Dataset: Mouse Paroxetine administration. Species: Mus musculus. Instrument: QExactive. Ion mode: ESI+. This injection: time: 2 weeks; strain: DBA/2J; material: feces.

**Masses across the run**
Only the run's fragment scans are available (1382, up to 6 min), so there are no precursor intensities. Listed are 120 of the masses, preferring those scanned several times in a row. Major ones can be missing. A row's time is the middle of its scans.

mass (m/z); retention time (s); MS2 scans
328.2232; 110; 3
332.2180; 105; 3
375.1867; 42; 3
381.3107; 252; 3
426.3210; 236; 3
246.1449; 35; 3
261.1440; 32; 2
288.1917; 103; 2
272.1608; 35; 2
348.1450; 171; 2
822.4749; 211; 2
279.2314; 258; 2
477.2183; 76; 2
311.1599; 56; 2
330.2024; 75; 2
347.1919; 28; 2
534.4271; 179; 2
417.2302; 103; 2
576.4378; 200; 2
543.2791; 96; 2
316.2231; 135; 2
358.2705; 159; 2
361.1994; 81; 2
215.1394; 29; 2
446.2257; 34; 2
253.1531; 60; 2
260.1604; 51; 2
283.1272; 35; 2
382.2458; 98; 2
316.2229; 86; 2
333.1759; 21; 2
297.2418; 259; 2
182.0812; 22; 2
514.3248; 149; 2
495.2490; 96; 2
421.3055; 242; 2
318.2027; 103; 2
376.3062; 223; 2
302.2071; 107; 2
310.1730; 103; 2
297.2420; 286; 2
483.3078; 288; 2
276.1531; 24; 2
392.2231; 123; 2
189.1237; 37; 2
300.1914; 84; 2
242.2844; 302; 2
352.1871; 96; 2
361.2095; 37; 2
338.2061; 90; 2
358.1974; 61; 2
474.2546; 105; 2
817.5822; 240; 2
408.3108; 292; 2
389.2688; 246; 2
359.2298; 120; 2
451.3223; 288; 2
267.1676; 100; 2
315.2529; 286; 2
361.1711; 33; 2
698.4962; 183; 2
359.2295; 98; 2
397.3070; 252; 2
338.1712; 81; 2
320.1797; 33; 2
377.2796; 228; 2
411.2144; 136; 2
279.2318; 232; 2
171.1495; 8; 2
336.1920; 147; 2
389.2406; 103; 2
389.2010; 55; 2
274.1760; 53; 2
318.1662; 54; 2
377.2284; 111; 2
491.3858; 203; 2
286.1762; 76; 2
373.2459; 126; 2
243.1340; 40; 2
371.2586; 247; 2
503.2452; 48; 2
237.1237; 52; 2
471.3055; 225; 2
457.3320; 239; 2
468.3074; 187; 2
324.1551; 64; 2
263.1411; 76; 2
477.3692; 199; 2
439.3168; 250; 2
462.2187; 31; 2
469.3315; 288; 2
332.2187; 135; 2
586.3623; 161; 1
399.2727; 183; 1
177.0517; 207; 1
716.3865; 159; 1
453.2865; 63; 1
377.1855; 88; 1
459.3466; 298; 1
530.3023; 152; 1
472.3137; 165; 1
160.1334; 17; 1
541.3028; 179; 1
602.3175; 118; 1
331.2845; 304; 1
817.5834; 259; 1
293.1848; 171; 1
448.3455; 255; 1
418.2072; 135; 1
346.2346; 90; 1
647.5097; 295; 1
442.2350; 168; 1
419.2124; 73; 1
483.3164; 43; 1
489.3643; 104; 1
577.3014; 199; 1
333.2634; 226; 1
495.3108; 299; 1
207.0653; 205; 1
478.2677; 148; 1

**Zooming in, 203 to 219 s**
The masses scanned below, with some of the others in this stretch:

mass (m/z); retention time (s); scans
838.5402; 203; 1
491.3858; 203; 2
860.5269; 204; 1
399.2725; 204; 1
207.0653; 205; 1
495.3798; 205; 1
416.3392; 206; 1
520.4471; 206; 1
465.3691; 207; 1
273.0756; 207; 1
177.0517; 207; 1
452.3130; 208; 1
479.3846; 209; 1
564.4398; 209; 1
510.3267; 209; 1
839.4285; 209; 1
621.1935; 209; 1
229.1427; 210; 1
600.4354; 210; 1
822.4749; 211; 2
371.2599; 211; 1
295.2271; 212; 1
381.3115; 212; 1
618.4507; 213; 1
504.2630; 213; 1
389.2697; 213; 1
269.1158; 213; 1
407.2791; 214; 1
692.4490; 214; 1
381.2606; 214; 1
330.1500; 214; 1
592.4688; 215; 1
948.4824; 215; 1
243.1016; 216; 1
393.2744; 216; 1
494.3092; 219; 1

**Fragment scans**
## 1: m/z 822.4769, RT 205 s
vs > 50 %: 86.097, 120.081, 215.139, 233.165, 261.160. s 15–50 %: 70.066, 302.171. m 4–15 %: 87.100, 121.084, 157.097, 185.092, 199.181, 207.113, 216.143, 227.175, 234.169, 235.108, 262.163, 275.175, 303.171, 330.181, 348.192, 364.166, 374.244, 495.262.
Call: Ion C43H64N7O9+, likely [M+H]+ of C43H63N7O9; structure open. (p = 0.92).
Assigned peaks:
- 374.244 C21H32N3O3+
- 364.166 C21H22N3O3+
- 330.181 C18H24N3O3+
- 302.171 C13H24N3O5+
- 275.175 C16H23N2O2+
- 261.160 C15H21N2O2+
- 235.108 C12H15N2O3+
- 233.165 C14H21N2O+
- 227.175 C12H23N2O2+
- 215.139 C10H19N2O3+
- 207.113 C11H15N2O2+
- 199.181 C11H23N2O+
- 185.092 C8H13N2O3+
- 157.097 C7H13N2O2+
- 86.097 C5H12N+
- 70.066 C4H8N+

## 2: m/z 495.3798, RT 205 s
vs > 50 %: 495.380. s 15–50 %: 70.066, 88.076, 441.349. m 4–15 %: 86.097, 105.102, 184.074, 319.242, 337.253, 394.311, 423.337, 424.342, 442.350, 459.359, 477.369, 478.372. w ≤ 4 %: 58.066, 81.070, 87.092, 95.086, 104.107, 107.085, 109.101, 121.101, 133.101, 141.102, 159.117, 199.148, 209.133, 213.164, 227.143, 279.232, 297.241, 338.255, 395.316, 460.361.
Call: Ion C28H51N2O5+, likely [M+H]+ of C28H50N2O5; structure open. (p = 0.93). Likely class: Steroids and steroid derivatives.
Chance of each structure for C28H50N2O5 [M+H]+:
- CC(CCC(=O)NCC(O)CCN)C1CCC2C3C(O)CC4CC(O)CCC4(C)C3CC(O)C12C (in silico) (12%)
- none of these (88%)
Assigned peaks:
- 495.380 precursor
- 477.369 C28H49N2O4+ (H2O lost)
- 459.359 C28H47N2O3+ (2 H2O lost)
- 441.349 C28H45N2O2+ (3 H2O lost)
- 423.337 C28H43N2O+
- 394.311 C27H40NO+
- 279.232 C18H31O2+
- 227.143 C16H19O+
- 213.164 C16H21+
- 209.133 C16H17+
- 199.148 C15H19+
- 159.117 C12H15+
- 141.102 C7H13N2O+
- 133.101 C10H13+
- 121.101 C9H13+
- 109.101 C8H13+
- 107.085 C8H11+
- 105.102 C4H13N2O+
- 104.107 C5H14NO+
- 95.086 C7H11+
- 88.076 C4H10NO+
- 87.092 C4H11N2+
- 86.097 C5H12N+
- 81.070 C6H9+
- 70.066 C4H8N+
- 58.066 C3H8N+

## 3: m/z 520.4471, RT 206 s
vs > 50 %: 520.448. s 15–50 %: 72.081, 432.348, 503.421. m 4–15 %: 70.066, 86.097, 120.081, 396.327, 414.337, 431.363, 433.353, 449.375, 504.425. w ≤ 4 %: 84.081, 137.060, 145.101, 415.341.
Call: Ion C31H58N3O3+, likely [M+H]+ of C31H57N3O3; structure open. (p = 0.94). Likely class: Steroids and steroid derivatives.
Chance of each structure for C31H57N3O3 [M+H]+:
- CC(CCC(=O)NCCCNCCCCN)C1CCC2C3CC(O)C4CC(O)CCC4(C)C3CCC12C (in silico) (13%)
- CC(CCC(=O)NCCCCNCCCN)C1CCC2C3CCC4CC(O)CCC4(C)C3CC(O)C12C (in silico) (6%)
- CC(CCC(=O)NCCCNCCCCN)C1CCC2C3C(O)CC4CC(O)CCC4(C)C3CCC12C (in silico) (3%)
- none of these (78%)
Assigned peaks:
- 520.448 precursor
- 503.421 C31H55N2O3+ (NH3 lost)
- 449.375 C27H49N2O3+ (C4H9N lost)
- 432.348 C27H46NO3+ (C4H12N2 lost)
- 431.363 C27H47N2O2+ (C4H11NO lost)
- 145.101 C11H13+
- 137.060 C8H9O2+
- 86.097 C5H12N+
- 84.081 C5H10N+
- 72.081 C4H10N+
- 70.066 C4H8N+

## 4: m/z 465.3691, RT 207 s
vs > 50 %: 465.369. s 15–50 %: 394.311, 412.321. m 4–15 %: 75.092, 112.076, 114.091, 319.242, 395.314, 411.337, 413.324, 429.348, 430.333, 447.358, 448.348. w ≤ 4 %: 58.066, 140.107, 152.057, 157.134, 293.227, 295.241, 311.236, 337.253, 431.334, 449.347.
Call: Tentative: 1,3-diaminopropane-CA (C27H48N2O4, [M+H]+), CC(CCC(=O)NCCCN)C1CCC2C3C(O)CC4CC(O)CCC4(C)C3CC(O)C12C, or a close isomer.
Assigned peaks:
- 465.369 precursor
- 430.333 C27H44NO3+ (H2O + NH3 lost)
- 412.321 C27H42NO2+ (2 H2O + NH3 lost)
- 411.337 C27H43N2O+ (3 H2O lost)
- 394.311 C27H40NO+
- 337.253 C24H33O+
- 319.242 C24H31+
- 157.134 C8H17N2O+
- 140.107 C8H14NO+
- 114.091 C6H12NO+
- 112.076 C6H10NO+
- 75.092 C3H11N2+
- 58.066 C3H8N+

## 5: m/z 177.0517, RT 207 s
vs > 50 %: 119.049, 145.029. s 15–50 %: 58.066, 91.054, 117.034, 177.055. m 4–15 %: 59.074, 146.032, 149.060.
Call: Fragments with one fitting formula: 91.054 C7H7+. No confident formula. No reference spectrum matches.

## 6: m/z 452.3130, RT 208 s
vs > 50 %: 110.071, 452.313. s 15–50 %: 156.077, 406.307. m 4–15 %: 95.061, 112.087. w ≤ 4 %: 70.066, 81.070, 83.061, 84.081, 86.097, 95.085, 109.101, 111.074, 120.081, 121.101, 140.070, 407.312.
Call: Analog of FA 18:2 amide of histidine; mass difference +34.0055, +H2O2. So [M+H]+ of C24H41N3O5. The link is tentative.
Assigned peaks:
- 452.313 precursor
- 406.307 C23H40N3O3+ (CH2O2 lost)
- 156.077 C6H10N3O2+
- 112.087 C5H10N3+
- 110.071 C5H8N3+
- 95.085 C7H11+
- 95.061 C5H7N2+
- 83.061 C4H7N2+
- 81.070 C6H9+

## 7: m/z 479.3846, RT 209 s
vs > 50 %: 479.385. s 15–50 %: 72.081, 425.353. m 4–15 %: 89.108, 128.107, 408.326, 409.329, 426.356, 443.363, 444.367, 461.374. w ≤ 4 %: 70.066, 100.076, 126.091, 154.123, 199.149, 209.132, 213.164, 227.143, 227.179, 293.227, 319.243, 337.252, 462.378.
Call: Level 3: C28H50N2O4 | [M+H]+ | Putrescine-CA or isomer | C(CCN)CNC(=O)CCC(C)C1CCC2C3C(O)CC4CC(O)CCC4(C)C3CC(O)C12C.
Assigned peaks:
- 479.385 precursor
- 461.374 C28H49N2O3+ (H2O lost)
- 443.363 C28H47N2O2+ (2 H2O lost)
- 425.353 C28H45N2O+ (3 H2O lost)
- 408.326 C28H42NO+
- 227.179 C17H23+
- 227.143 C16H19O+
- 213.164 C16H21+
- 209.132 C16H17+
- 199.149 C15H19+
- 154.123 C9H16NO+
- 128.107 C7H14NO+
- 126.091 C7H12NO+
- 100.076 C5H10NO+
- 89.108 C4H13N2+
- 72.081 C4H10N+

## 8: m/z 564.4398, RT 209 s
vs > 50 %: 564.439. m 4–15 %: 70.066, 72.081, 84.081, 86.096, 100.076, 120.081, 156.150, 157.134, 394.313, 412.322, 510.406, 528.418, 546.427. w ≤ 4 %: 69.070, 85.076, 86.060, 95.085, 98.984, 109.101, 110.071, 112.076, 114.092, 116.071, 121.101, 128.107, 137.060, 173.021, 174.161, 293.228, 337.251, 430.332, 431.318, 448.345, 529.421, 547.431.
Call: Mass differences fit 2 H2O to 528.418. Fragments with one fitting formula: 174.161 C8H20N3O+, 157.134 C8H17N2O+, 121.101 C9H13+, 116.071 C5H10NO2+, 114.092 C6H12NO+, 112.076 C6H10NO+, 110.071 C5H8N3+, 109.101 C8H13+, 100.076 C5H10NO+, 95.085 C7H11+, 86.096 C5H12N+, 86.060 C4H8NO+, 85.076 C4H9N2+, 84.081 C5H10N+, 72.081 C4H10N+, 70.066 C4H8N+, 69.070 C5H9+. Ranked ion formulas (unconfirmed): C32H58N3O5+ 0.11. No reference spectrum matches.

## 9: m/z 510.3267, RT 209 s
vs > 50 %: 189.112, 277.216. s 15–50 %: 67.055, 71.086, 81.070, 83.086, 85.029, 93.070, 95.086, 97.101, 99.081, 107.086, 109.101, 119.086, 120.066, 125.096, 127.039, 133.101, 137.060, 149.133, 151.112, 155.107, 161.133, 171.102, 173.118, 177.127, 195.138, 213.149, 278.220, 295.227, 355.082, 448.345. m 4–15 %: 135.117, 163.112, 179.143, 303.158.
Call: Ion formula C24H48NO10+; adduct and structure open. (p = 0.90).
Assigned peaks:
- 277.216 C18H29O2+
- 213.149 C12H21O3+
- 195.138 C12H19O2+
- 189.112 C9H17O4+
- 179.143 C12H19O+
- 177.127 C12H17O+
- 173.118 C9H17O3+
- 171.102 C9H15O3+
- 163.112 C11H15O+
- 161.133 C12H17+
- 155.107 C9H15O2+
- 151.112 C10H15O+
- 149.133 C11H17+
- 137.060 C8H9O2+
- 135.117 C10H15+
- 133.101 C10H13+
- 127.039 C6H7O3+
- 125.096 C8H13O+
- 119.086 C9H11+
- 109.101 C8H13+
- 107.086 C8H11+
- 99.081 C6H11O+
- 97.101 C7H13+
- 95.086 C7H11+
- 93.070 C7H9+
- 85.029 C4H5O2+
- 83.086 C6H11+
- 81.070 C6H9+
- 71.086 C5H11+
- 67.055 C5H7+

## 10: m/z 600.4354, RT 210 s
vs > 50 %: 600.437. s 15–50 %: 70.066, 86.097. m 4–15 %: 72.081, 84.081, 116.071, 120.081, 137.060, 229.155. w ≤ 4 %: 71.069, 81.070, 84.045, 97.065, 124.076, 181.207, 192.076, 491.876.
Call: Ion C33H59N3NaO5+, likely [M+Na]+ of C33H59N3O5; structure open. (p = 0.90). Likely class: Steroids and steroid derivatives. This ion alone may not settle the call.
Assigned peaks:
- 600.437 precursor
- 229.155 C11H21N2O3+
- 192.076 C9H10N3O2+
- 137.060 C8H9O2+
- 124.076 C7H10NO+
- 116.071 C5H10NO2+
- 97.065 C6H9O+
- 86.097 C5H12N+
- 84.081 C5H10N+
- 84.045 C4H6NO+
- 81.070 C6H9+
- 72.081 C4H10N+
- 70.066 C4H8N+

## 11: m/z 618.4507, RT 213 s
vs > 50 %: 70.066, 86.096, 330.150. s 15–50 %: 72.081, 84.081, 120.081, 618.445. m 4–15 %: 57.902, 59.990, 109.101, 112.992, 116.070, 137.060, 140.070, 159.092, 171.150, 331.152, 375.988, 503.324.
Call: Fragments with one fitting formula: 171.150 C9H19N2O+, 159.092 C10H11N2+, 116.070 C5H10NO2+, 109.101 C8H13+, 86.096 C5H12N+, 84.081 C5H10N+, 72.081 C4H10N+, 70.066 C4H8N+. No confident formula. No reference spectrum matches.

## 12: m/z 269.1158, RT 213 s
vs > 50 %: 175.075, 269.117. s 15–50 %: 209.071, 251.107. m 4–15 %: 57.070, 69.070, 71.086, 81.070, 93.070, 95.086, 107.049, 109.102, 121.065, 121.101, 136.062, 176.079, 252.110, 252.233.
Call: Ion formula C17H17O3+; adduct and structure open. (p = 1.00).
Assigned peaks:
- 269.117 precursor
- 251.107 C17H15O2+ (H2O lost)
- 175.075 C11H11O2+ (C6H6O lost)
- 121.101 C9H13+ (C8H4O3 lost)
- 121.065 C8H9O+ (C9H8O2 lost)
- 107.049 C7H7O+ (C10H10O2 lost)
- 95.086 C7H11+ (C10H6O3 lost)
- 93.070 C7H9+ (C10H8O3 lost)
- 81.070 C6H9+ (C11H8O3 lost)
- 71.086 C5H11+ (C12H6O3 lost)
- 69.070 C5H9+
- 57.070 C4H9+

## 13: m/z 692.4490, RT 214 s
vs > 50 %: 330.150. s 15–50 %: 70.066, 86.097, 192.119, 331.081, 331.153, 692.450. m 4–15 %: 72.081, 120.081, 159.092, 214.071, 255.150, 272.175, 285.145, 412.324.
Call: Fragments with one fitting formula: 159.092 C10H11N2+, 86.097 C5H12N+, 72.081 C4H10N+, 70.066 C4H8N+. No confident formula. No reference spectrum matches.

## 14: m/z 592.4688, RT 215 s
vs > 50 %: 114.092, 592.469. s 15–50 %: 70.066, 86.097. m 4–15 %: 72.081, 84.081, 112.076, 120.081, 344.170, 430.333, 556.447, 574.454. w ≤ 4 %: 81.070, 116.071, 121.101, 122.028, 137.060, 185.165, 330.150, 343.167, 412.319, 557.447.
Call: Ranked ion formulas (unconfirmed): C34H62N3O5+ 0.85. If right, neutral C34H61N3O5, [M+H]+. If C34H62N3O5+: peaks explained: 556.447 C34H58N3O3+, 430.333 C27H44NO3+, 185.165 C10H21N2O+, 137.060 C8H9O2+, 121.101 C9H13+, 116.071 C5H10NO2+, 114.092 C6H12NO+, 112.076 C6H10NO+, 86.097 C5H12N+, 84.081 C5H10N+, 81.070 C6H9+, 72.081 C4H10N+, 70.066 C4H8N+. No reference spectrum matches.

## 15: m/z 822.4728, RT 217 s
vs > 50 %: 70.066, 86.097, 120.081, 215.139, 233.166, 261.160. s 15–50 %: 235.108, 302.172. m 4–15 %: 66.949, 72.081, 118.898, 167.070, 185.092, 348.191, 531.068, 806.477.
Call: Ion C43H64N7O9+, likely [M+H]+ of C43H63N7O9; structure open. (p = 0.90).
Assigned peaks:
- 348.191 C18H26N3O4+
- 261.160 C15H21N2O2+
- 235.108 C12H15N2O3+
- 233.166 C14H21N2O+
- 215.139 C10H19N2O3+
- 185.092 C8H13N2O3+
- 167.070 C9H11O3+
- 86.097 C5H12N+
- 72.081 C4H10N+
- 70.066 C4H8N+

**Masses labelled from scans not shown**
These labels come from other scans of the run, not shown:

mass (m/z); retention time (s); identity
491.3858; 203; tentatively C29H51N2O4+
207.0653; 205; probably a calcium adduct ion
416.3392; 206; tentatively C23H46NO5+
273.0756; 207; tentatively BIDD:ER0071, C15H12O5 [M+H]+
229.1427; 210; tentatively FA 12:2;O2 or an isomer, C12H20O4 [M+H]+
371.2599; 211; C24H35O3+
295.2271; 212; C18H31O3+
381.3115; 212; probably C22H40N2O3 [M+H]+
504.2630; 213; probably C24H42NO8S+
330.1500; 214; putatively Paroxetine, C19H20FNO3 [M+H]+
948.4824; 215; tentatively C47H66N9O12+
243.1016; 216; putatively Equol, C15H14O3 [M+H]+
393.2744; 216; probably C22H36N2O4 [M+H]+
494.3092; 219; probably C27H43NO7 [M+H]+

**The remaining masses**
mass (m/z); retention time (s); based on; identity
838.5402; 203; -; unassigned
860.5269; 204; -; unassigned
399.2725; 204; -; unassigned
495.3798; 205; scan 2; probably C28H50N2O5 [M+H]+
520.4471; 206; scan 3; probably C31H57N3O3 [M+H]+
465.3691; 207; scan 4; tentatively 1,3-diaminopropane-CA or an isomer, C27H48N2O4 [M+H]+
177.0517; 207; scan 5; unassigned
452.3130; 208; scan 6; probably C24H41N3O5 [M+H]+
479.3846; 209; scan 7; tentatively Putrescine-CA or an isomer, C28H50N2O4 [M+H]+
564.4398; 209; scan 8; unassigned
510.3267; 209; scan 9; C24H48NO10+
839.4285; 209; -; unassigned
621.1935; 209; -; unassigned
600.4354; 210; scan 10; probably C33H59N3O5 [M+Na]+
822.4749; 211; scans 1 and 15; probably C43H63N7O9 [M+H]+
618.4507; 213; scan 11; unassigned
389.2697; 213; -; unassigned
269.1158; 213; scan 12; C17H17O3+
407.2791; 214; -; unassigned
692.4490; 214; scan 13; unassigned
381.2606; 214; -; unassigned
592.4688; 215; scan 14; unassigned